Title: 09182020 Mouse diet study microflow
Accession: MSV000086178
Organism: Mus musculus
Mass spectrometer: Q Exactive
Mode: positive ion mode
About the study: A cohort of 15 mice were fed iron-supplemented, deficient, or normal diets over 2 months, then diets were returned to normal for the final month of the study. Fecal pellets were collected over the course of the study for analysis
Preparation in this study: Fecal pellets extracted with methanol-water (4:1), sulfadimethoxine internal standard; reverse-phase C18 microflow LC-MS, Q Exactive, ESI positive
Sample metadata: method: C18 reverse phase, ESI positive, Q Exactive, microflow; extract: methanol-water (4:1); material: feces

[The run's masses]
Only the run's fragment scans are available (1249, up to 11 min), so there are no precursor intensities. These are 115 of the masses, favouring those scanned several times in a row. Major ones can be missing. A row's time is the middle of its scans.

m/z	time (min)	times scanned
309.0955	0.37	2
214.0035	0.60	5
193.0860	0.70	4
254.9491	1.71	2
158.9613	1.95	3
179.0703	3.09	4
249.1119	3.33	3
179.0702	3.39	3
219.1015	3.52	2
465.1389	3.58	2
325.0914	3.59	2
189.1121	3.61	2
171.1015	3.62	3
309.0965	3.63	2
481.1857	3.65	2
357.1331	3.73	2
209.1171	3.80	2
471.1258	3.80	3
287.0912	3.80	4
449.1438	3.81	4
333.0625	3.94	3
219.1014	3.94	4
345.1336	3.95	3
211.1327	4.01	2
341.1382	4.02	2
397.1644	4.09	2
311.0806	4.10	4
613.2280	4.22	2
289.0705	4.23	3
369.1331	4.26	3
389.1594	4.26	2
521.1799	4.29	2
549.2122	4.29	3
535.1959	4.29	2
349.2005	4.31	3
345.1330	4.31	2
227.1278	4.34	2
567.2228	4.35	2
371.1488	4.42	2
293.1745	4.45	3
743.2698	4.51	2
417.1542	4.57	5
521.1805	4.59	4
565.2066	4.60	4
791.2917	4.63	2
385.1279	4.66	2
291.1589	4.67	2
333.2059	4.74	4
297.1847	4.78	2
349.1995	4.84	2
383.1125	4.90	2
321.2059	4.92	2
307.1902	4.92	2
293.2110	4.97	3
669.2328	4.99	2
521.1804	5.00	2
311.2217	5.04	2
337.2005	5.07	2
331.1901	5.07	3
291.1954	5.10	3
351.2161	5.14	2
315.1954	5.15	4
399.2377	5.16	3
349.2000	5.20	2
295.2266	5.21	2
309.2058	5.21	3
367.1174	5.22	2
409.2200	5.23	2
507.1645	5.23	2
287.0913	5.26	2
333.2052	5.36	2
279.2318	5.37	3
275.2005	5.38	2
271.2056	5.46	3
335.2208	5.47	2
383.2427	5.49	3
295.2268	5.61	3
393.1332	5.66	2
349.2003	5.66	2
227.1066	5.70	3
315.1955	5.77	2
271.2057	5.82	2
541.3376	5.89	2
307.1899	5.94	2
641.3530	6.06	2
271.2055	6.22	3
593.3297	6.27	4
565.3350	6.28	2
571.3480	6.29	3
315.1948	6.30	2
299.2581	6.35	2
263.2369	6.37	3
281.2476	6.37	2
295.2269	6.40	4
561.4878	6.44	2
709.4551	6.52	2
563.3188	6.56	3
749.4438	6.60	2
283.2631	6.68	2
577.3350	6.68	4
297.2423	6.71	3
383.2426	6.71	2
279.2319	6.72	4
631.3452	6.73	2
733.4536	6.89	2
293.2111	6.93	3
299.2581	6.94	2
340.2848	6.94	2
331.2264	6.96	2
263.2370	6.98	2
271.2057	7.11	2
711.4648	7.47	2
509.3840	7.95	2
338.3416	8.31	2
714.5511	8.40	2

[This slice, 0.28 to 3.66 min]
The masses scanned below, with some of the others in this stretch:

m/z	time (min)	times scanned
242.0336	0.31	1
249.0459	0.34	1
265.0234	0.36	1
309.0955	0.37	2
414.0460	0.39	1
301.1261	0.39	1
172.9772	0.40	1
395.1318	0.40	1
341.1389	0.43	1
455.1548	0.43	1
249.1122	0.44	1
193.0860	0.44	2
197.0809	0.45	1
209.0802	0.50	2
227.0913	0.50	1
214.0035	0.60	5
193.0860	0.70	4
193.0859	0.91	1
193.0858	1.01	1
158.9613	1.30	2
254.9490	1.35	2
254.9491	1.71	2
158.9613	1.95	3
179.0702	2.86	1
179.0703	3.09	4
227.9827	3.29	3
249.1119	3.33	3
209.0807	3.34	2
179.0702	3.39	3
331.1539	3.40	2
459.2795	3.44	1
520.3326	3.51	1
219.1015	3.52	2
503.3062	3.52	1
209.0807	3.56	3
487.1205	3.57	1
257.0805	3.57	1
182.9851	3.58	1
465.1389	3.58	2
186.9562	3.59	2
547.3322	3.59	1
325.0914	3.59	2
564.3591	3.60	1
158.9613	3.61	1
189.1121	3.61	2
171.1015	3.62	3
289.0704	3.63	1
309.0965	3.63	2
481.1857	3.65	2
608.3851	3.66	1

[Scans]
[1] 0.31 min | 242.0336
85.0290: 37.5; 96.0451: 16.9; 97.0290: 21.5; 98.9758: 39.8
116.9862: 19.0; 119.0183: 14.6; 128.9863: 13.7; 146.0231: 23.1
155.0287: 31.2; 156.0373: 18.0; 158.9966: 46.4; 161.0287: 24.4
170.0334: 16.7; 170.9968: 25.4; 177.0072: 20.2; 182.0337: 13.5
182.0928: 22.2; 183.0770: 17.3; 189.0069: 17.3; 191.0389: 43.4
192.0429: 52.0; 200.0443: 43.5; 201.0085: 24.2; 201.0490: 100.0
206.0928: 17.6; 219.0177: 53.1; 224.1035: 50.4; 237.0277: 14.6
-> Fragments with one fitting formula: 97.0290 C5H5O2+, 96.0451 C5H6NO+, 85.0290 C4H5O2+.

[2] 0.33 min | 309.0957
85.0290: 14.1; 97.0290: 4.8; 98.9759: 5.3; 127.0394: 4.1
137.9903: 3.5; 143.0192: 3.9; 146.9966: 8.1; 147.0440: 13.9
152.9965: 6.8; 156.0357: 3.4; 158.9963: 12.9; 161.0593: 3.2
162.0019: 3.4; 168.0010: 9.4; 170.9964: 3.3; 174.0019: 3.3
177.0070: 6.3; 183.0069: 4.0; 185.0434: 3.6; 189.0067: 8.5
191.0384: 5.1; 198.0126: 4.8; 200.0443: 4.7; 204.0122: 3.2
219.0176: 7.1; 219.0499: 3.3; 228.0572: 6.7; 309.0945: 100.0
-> Neutral losses: C6H10O5 to 147.0440. Fragments with one fitting formula: 127.0394 C6H7O3+, 97.0290 C5H5O2+, 85.0290 C4H5O2+.

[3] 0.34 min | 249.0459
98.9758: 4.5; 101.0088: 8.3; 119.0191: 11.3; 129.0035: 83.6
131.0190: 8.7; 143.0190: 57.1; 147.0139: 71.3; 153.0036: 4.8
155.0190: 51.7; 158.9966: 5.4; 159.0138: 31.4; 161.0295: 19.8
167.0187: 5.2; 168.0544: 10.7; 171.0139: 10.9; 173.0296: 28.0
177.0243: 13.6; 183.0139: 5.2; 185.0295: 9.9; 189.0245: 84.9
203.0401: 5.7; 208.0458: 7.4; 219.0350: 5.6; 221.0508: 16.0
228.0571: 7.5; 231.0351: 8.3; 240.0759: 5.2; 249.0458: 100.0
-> Neutral losses: CO to 221.0508, C2H4O2 to 189.0245, CH2O2 + H2O to 185.0295.

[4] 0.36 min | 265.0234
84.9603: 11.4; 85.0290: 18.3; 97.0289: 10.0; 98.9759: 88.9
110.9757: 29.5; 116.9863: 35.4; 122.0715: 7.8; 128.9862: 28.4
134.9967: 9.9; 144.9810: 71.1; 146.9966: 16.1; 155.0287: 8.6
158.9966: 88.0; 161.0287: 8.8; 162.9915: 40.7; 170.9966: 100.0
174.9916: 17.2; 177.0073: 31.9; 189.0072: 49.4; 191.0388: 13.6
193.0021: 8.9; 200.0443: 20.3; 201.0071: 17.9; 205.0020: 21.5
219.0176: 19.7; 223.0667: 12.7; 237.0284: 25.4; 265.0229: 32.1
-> Likely calcium adduct ion: CaC7H13O8+.

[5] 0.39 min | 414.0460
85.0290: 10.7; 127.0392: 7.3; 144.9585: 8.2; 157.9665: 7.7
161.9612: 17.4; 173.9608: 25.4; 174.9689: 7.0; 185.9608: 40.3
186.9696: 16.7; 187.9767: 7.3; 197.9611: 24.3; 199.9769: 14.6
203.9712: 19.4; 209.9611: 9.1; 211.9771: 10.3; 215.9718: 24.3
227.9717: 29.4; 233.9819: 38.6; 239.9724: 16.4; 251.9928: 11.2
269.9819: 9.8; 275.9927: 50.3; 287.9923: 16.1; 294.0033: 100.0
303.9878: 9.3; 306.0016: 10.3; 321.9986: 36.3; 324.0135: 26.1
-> Likely inorganic or metal-containing ion.

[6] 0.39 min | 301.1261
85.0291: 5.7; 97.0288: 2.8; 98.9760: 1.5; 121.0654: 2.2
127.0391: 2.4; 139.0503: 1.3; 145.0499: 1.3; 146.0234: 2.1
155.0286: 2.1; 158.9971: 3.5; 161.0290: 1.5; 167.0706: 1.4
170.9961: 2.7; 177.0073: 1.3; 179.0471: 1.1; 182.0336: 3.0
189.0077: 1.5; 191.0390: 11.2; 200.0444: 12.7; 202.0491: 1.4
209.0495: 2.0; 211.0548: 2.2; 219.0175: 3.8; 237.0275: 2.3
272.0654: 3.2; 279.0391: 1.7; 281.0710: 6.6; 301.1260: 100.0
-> Fragments with one fitting formula: 145.0499 C6H9O4+, 139.0503 C6H7N2O2+, 121.0654 C8H9O+, 97.0288 C5H5O2+.

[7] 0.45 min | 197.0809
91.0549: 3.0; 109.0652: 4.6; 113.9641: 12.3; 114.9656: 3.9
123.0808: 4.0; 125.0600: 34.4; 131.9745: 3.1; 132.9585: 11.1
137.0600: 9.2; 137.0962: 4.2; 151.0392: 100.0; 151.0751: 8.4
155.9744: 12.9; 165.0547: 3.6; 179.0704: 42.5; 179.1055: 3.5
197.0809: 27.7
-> Tentatively beta-Hydroxypropiovanillone, COc1cc(C(=O)CCO)ccc1O (C10H12O4, [M+H]+). Likely class: Organooxygen compounds.
Fragment ions:
m/z 109.0652 C7H9O+ (loss of C3H4O3)
m/z 125.0600 C7H9O2+ (loss of C3H4O2)
m/z 137.0600 C8H9O2+ (loss of C2H4O2)
m/z 151.0392 C8H7O3+ (loss of C2H6O)
m/z 151.0751 C9H11O2+ (loss of CH2O2)
m/z 179.0704 C10H11O3+ (loss of H2O)
m/z 197.0809 C10H13O4+ (precursor)
Ranked candidates for C10H12O4 [M+H]+:
beta-Hydroxypropiovanillone, COc1cc(C(=O)CCO)ccc1O (0.56)
3-hydroxy-1-(3-hydroxy-4-methoxyphenyl)propan-1-one, COc1ccc(C(=O)CCO)cc1O (0.03)
not listed (0.41)

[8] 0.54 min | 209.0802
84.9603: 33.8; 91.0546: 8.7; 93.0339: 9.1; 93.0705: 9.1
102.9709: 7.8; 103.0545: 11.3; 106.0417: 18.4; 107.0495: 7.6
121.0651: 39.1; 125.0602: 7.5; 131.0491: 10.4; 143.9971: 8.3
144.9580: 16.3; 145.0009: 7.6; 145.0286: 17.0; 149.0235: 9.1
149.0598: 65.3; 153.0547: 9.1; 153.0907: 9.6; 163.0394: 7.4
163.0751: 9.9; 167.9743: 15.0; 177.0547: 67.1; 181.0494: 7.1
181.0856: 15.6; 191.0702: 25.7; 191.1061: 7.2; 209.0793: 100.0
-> Neutral losses: H2O to 191.0702, CO to 181.0856, CH4O to 177.0547, C2H4O2 to 149.0598. Ranked ion formulas (unconfirmed): C11H13O4+ 0.87. Assuming C11H13O4+: peaks explained: 191.0702 C11H11O3+, 181.0856 C10H13O3+, 181.0494 C9H9O4+, 177.0547 C10H9O3+, 163.0751 C10H11O2+, 163.0394 C9H7O3+, 153.0907 C9H13O2+, 153.0547 C8H9O3+, 149.0598 C9H9O2+, 149.0235 C8H5O3+, 145.0286 C9H5O2+, 131.0491 C9H7O+, 125.0602 C7H9O2+, 121.0651 C8H9O+, 107.0495 C7H7O+, 103.0545 C8H7+, 93.0705 C7H9+, 93.0339 C6H5O+, 91.0546 C7H7+. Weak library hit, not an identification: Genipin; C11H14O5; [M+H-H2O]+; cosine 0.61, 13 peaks. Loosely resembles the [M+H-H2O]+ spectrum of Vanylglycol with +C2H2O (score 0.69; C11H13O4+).

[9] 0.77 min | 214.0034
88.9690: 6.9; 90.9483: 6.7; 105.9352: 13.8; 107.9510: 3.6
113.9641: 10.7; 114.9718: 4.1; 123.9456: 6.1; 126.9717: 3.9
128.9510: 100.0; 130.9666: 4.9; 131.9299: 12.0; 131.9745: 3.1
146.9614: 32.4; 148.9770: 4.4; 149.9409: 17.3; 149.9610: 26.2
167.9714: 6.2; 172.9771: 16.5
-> Likely inorganic or metal-containing ion.

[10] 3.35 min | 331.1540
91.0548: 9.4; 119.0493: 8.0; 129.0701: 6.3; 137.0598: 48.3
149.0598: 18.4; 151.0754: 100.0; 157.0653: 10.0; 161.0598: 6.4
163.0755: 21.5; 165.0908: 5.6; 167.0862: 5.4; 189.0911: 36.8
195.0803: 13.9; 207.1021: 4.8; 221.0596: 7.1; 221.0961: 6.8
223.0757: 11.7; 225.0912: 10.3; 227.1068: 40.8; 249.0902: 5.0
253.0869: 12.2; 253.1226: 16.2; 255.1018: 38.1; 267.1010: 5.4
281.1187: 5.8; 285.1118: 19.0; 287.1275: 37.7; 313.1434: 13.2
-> Ion formula C19H23O5+; adduct and structure open.
Fragment ions:
m/z 91.0548 C7H7+
m/z 119.0493 C8H7O+
m/z 129.0701 C10H9+
m/z 137.0598 C8H9O2+ (loss of C11H14O3)
m/z 149.0598 C9H9O2+ (loss of C10H14O3)
m/z 151.0754 C9H11O2+ (loss of C10H12O3)
m/z 157.0653 C11H9O+ (loss of C8H14O4)
m/z 161.0598 C10H9O2+ (loss of C9H14O3)
m/z 163.0755 C10H11O2+ (loss of C9H12O3)
m/z 165.0908 C10H13O2+ (loss of C9H10O3)
m/z 167.0862 C13H11+ (loss of C6H12O5)
m/z 189.0911 C12H13O2+ (loss of C7H10O3)
m/z 195.0803 C14H11O+ (loss of C5H12O4)
m/z 207.1021 C12H15O3+ (loss of C7H8O2)
m/z 221.0961 C16H13O+
m/z 225.0912 C15H13O2+ (loss of C4H10O3)
m/z 227.1068 C15H15O2+ (loss of C4H8O3)
m/z 253.0869 C16H13O3+
m/z 253.1226 C17H17O2+ (loss of C2H6O3)
m/z 255.1018 C16H15O3+ (loss of C3H8O2)
m/z 281.1187 C18H17O3+
m/z 285.1118 C17H17O4+ (loss of C2H6O)
m/z 287.1275 C17H19O4+ (loss of C2H4O)
m/z 313.1434 C19H21O4+ (loss of H2O)

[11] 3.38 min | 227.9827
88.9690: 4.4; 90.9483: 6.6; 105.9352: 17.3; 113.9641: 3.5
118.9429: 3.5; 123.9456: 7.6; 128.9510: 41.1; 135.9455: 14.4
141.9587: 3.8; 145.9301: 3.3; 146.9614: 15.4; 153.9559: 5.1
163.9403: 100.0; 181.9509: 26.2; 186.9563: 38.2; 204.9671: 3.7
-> Likely inorganic or metal-containing ion.

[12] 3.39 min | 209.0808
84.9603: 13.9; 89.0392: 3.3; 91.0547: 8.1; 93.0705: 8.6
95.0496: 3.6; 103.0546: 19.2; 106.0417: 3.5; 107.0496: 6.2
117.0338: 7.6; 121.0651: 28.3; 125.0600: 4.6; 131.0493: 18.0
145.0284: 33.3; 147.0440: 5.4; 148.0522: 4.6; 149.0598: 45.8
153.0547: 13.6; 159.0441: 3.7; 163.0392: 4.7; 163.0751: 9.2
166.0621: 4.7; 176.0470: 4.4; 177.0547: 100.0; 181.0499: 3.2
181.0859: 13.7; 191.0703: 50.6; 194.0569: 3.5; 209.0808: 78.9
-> Level 3: C11H12O4 | [M+H]+ | Sinapaldehyde or isomer | COc1cc(C=CC=O)cc(OC)c1O. Compound class: Phenols.
Fragment ions:
m/z 89.0392 C7H5+ (loss of C4H8O4)
m/z 91.0547 C7H7+ (loss of C4H6O4)
m/z 93.0705 C7H9+ (loss of C4H4O4)
m/z 103.0546 C8H7+ (loss of C3H6O4)
m/z 107.0496 C7H7O+ (loss of C4H6O3)
m/z 117.0338 C8H5O+ (loss of C3H8O3)
m/z 121.0651 C8H9O+ (loss of C3H4O3)
m/z 131.0493 C9H7O+ (loss of C2H6O3)
m/z 145.0284 C9H5O2+
m/z 147.0440 C9H7O2+ (loss of C2H6O2)
m/z 149.0598 C9H9O2+ (loss of C2H4O2)
m/z 153.0547 C8H9O3+ (loss of C3H4O)
m/z 159.0441 C10H7O2+
m/z 177.0547 C10H9O3+ (loss of CH4O)
m/z 191.0703 C11H11O3+ (loss of H2O)
m/z 209.0808 C11H13O4+ (precursor)

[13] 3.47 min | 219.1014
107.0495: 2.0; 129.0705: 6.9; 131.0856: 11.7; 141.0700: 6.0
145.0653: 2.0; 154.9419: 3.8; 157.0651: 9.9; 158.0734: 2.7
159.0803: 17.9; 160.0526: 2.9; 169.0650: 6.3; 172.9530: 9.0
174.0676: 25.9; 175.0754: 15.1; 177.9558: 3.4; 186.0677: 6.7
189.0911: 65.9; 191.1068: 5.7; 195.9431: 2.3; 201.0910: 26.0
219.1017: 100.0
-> Ion formula C13H15O3+; adduct and structure open.
Fragment ions:
m/z 129.0705 C10H9+ (loss of C3H6O3)
m/z 131.0856 C10H11+ (loss of C3H4O3)
m/z 141.0700 C11H9+ (loss of C2H6O3)
m/z 157.0651 C11H9O+ (loss of C2H6O2)
m/z 159.0803 C11H11O+ (loss of C2H4O2)
m/z 169.0650 C12H9O+
m/z 174.0676 C11H10O2+•
m/z 175.0754 C11H11O2+ (loss of C2H4O)
m/z 186.0677 C12H10O2+•
m/z 189.0911 C12H13O2+ (loss of CH2O)
m/z 191.1068 C12H15O2+ (loss of CO)
m/z 201.0910 C13H13O2+ (loss of H2O)
m/z 219.1017 C13H15O3+ (precursor)

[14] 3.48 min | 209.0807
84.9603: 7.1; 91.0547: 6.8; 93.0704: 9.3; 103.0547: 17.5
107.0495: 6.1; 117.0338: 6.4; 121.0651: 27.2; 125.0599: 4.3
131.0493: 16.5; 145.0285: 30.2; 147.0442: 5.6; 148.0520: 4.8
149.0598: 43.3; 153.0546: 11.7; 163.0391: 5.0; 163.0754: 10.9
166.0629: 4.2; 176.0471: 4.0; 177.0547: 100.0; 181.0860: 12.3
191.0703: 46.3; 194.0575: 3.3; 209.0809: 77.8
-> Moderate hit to Sinapaldehyde, COc1cc(C=CC=O)cc(OC)c1O; C11H12O4 as [M+H]+. The formula is firmer than the structure. Belongs to Phenols.
Fragment ions:
m/z 91.0547 C7H7+ (loss of C4H6O4)
m/z 93.0704 C7H9+ (loss of C4H4O4)
m/z 103.0547 C8H7+ (loss of C3H6O4)
m/z 107.0495 C7H7O+ (loss of C4H6O3)
m/z 117.0338 C8H5O+ (loss of C3H8O3)
m/z 121.0651 C8H9O+ (loss of C3H4O3)
m/z 131.0493 C9H7O+ (loss of C2H6O3)
m/z 145.0285 C9H5O2+
m/z 147.0442 C9H7O2+ (loss of C2H6O2)
m/z 149.0598 C9H9O2+ (loss of C2H4O2)
m/z 153.0546 C8H9O3+ (loss of C3H4O)
m/z 177.0547 C10H9O3+ (loss of CH4O)
m/z 191.0703 C11H11O3+ (loss of H2O)
m/z 209.0809 C11H13O4+ (precursor)

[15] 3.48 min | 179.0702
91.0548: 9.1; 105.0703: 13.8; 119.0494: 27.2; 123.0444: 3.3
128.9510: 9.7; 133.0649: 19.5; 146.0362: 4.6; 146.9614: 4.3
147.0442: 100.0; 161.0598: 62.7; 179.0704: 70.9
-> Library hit: Coniferyl aldehyde; C10H10O3; [M+H]+; Oc1ccc(C=CC=O)cc1OC. Isomers are not excluded. Belongs to Benzenoids > Phenols.
Fragment ions:
m/z 91.0548 C7H7+ benzyl/tropylium
m/z 105.0703 C8H9+ (loss of C2H2O3)
m/z 119.0494 C8H7O+ (loss of C2H4O2)
m/z 123.0444 C7H7O2+ (piece *c1ccc(O)c(OC)c1)
m/z 133.0649 C9H9O+ (loss of CH2O2)
m/z 147.0442 C9H7O2+ coumaroyl acylium
m/z 161.0598 C10H9O2+ (loss of H2O)
m/z 179.0704 C10H11O3+ (precursor)

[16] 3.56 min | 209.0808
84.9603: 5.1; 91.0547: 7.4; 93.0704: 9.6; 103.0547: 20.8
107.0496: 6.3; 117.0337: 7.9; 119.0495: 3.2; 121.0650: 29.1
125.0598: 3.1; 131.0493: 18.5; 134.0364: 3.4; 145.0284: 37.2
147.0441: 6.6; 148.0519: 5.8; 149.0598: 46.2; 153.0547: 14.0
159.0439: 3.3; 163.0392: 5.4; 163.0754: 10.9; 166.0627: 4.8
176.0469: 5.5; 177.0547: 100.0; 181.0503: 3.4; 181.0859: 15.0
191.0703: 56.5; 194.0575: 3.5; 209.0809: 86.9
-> Formula C11H12O4, ion [M+H]+. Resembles Sinapaldehyde (COc1cc(C=CC=O)cc(OC)c1O) but not peak for peak; possibly an isomer. Belongs to Phenols.
Fragment ions:
m/z 91.0547 C7H7+ (loss of C4H6O4)
m/z 93.0704 C7H9+ (loss of C4H4O4)
m/z 103.0547 C8H7+ (loss of C3H6O4)
m/z 107.0496 C7H7O+ (loss of C4H6O3)
m/z 117.0337 C8H5O+ (loss of C3H8O3)
m/z 119.0495 C8H7O+ (loss of C3H6O3)
m/z 121.0650 C8H9O+ (loss of C3H4O3)
m/z 131.0493 C9H7O+ (loss of C2H6O3)
m/z 145.0284 C9H5O2+
m/z 147.0441 C9H7O2+ (loss of C2H6O2)
m/z 149.0598 C9H9O2+ (loss of C2H4O2)
m/z 153.0547 C8H9O3+ (loss of C3H4O)
m/z 159.0439 C10H7O2+
m/z 177.0547 C10H9O3+ (loss of CH4O)
m/z 191.0703 C11H11O3+ (loss of H2O)
m/z 209.0809 C11H13O4+ (precursor)

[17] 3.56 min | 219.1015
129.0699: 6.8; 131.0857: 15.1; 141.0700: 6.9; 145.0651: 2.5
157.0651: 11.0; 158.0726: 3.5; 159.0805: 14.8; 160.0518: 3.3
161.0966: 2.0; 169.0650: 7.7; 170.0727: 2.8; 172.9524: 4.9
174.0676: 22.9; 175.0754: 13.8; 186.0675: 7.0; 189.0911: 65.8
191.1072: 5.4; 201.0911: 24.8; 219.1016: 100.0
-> Ion formula C13H15O3+; adduct and structure open.
Fragment ions:
m/z 129.0699 C10H9+ (loss of C3H6O3)
m/z 131.0857 C10H11+ (loss of C3H4O3)
m/z 141.0700 C11H9+ (loss of C2H6O3)
m/z 157.0651 C11H9O+ (loss of C2H6O2)
m/z 159.0805 C11H11O+ (loss of C2H4O2)
m/z 169.0650 C12H9O+
m/z 174.0676 C11H10O2+•
m/z 175.0754 C11H11O2+ (loss of C2H4O)
m/z 186.0675 C12H10O2+•
m/z 189.0911 C12H13O2+ (loss of CH2O)
m/z 191.1072 C12H15O2+ (loss of CO)
m/z 201.0911 C13H13O2+ (loss of H2O)
m/z 219.1016 C13H15O3+ (precursor)

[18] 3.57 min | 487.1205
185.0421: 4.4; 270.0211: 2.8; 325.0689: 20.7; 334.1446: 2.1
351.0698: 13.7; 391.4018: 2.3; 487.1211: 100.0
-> Tentatively COc1cc(OC2OC(CO)C(O)C(O)C2O)c2c(c1)OC(c1ccc(O)cc1)C(O)C2=O or a related isomer (C22H24O11, [M+Na]+). Likely class: Flavonoids.
Fragment ions:
m/z 185.0421 C6H10NaO5+
m/z 325.0689 C16H14NaO6+ (loss of C6H10O5)
m/z 351.0698 C14H16NaO9+ (loss of C8H8O2)
m/z 487.1211 C22H24NaO11+ (precursor)

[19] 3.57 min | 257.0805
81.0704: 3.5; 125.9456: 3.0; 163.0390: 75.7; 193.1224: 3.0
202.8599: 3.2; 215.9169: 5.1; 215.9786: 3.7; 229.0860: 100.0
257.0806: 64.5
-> Likely formula C15H12O4 ([M+H]+, ion C15H13O4+).
Fragment ions:
m/z 163.0390 C9H7O3+ (loss of C6H6O)
m/z 229.0860 C14H13O3+ (loss of CO)
m/z 257.0806 C15H13O4+ (precursor)

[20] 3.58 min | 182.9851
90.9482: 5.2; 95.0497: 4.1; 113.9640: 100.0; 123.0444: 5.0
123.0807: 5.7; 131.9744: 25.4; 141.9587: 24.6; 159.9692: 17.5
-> Likely inorganic or metal-containing ion.

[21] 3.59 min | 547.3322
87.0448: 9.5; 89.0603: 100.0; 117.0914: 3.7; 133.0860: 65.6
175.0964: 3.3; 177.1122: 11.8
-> [M+H]+ of C24H50O13, probably dodecaethylene glycol, OCCOCCOCCOCCOCCOCCOCCOCCOCCOCCOCCOCCO. Likely class: Organooxygen compounds.
Fragment ions:
m/z 87.0448 C4H7O2+
m/z 89.0603 C4H9O2+ (piece *CCOCCO)
m/z 133.0860 C6H13O3+ (piece *CCOCCOCCO)
m/z 177.1122 C8H17O4+ (piece *CCOCCOCCOCCO)
Ranked candidates for C24H50O13 [M+H]+:
dodecaethylene glycol, OCCOCCOCCOCCOCCOCCOCCOCCOCCOCCOCCOCCO (0.84)
not listed (0.16)

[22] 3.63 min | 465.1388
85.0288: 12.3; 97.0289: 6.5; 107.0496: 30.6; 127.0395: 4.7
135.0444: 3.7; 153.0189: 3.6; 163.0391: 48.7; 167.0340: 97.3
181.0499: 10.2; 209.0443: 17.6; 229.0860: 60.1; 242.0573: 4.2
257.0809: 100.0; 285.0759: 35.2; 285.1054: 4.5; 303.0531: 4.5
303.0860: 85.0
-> Appears at about the same time as scan 18, and the two masses fit one molecule, C22H24O11, as [M+Na]+ there and [M+H]+ here. The ion is then C22H25O11+.
Fragment ions:
m/z 85.0288 C4H5O2+
m/z 97.0289 C5H5O2+
m/z 107.0496 C7H7O+
m/z 127.0395 C6H7O3+
m/z 163.0391 C9H7O3+
m/z 167.0340 C8H7O4+
m/z 181.0499 C9H9O4+
m/z 209.0443 C10H9O5+
m/z 229.0860 C14H13O3+
m/z 257.0809 C15H13O4+
m/z 285.0759 C16H13O5+ (loss of C6H12O6)

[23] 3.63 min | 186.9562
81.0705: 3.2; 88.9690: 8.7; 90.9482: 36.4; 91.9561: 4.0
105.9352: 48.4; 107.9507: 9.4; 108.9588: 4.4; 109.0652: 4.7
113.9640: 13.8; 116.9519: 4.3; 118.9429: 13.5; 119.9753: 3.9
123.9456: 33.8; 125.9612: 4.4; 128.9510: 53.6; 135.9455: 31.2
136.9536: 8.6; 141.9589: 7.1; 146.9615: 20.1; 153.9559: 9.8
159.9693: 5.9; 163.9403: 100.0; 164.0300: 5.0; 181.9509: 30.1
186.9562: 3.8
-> Likely inorganic or metal-containing ion.

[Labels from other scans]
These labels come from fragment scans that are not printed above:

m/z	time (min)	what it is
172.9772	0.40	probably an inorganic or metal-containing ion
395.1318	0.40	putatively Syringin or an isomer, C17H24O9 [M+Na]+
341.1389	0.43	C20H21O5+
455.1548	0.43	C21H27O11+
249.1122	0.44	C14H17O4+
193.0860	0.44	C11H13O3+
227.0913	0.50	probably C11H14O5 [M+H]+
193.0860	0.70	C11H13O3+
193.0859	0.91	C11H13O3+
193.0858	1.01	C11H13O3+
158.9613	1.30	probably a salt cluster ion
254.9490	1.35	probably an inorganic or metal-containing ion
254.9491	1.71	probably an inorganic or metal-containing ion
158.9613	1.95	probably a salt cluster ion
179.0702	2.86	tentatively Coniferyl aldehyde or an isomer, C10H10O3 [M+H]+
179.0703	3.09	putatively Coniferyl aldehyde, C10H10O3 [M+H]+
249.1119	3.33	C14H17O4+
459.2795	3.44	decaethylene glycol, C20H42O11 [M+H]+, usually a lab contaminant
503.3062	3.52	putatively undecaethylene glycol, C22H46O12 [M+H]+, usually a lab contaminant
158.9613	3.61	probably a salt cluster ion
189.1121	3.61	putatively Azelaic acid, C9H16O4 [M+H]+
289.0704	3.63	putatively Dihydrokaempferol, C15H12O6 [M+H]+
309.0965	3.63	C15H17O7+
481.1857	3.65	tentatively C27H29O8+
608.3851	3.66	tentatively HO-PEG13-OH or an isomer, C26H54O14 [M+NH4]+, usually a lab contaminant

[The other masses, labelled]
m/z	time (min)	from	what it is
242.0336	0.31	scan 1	not assigned
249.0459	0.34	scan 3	not assigned
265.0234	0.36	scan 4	probably a calcium adduct ion
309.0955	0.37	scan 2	not assigned
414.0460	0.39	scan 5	probably an inorganic or metal-containing ion
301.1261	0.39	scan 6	not assigned
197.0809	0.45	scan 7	tentatively beta-Hydroxypropiovanillone, C10H12O4 [M+H]+
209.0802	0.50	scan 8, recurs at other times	not assigned (perhaps background, or a peak's tail)
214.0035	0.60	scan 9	probably an inorganic or metal-containing ion
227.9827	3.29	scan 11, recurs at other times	probably an inorganic or metal-containing ion (perhaps background, or a peak's tail)
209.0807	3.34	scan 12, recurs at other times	tentatively Sinapaldehyde or an isomer, C11H12O4 [M+H]+ (perhaps background, or a peak's tail)
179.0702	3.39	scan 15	putatively Coniferyl aldehyde, C10H10O3 [M+H]+
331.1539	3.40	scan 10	C19H23O5+
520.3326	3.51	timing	probably [M+NH4]+ of the molecule that gives 503.3062 (putatively undecaethylene glycol), usually a lab contaminant
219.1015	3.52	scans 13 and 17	C13H15O3+
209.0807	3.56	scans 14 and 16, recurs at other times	tentatively Sinapaldehyde or an isomer, C11H12O4 [M+H]+ (perhaps background, or a peak's tail)
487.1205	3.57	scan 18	tentatively COc1cc(OC2OC(CO)C(O)C(O)C2O)c2c(c1)OC(c1ccc(O)cc1)C(O)C2=O or an isomer, C22H24O11 [M+Na]+
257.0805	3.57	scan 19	probably C15H12O4 [M+H]+
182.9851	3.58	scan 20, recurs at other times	probably an inorganic or metal-containing ion (perhaps background, or a peak's tail)
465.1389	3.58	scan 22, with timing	probably [M+H]+ of the molecule that gives 487.1205 (C22H24O11)
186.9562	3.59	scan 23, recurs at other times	probably an inorganic or metal-containing ion (perhaps background, or a peak's tail)
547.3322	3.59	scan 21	likely dodecaethylene glycol, C24H50O13 [M+H]+, usually a lab contaminant
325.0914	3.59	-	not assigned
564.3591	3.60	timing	probably [M+NH4]+ of the molecule that gives 547.3322 (likely dodecaethylene glycol), usually a lab contaminant
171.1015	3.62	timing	probably [M+H-H2O]+ of the molecule that gives 189.1121 (putatively Azelaic acid)

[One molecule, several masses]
- At 3.52 min, 2 masses probably come from one molecule, putatively undecaethylene glycol (C22H46O12), usually a lab contaminant: 503.3062 [M+H]+ and 520.3326 [M+NH4]+.
- At 3.57 min, 2 masses probably come from one molecule, tentatively COc1cc(OC2OC(CO)C(O)C(O)C2O)c2c(c1)OC(c1ccc(O)cc1)C(O)C2=O or an isomer (C22H24O11): 487.1205 [M+Na]+ and 465.1389 [M+H]+.
- At 3.59 min, 2 masses probably come from one molecule, likely dodecaethylene glycol (C24H50O13), usually a lab contaminant: 547.3322 [M+H]+ and 564.3591 [M+NH4]+.
- At 3.61 min, 2 masses probably come from one molecule, putatively Azelaic acid (C9H16O4): 189.1121 [M+H]+ and 171.1015 [M+H-H2O]+.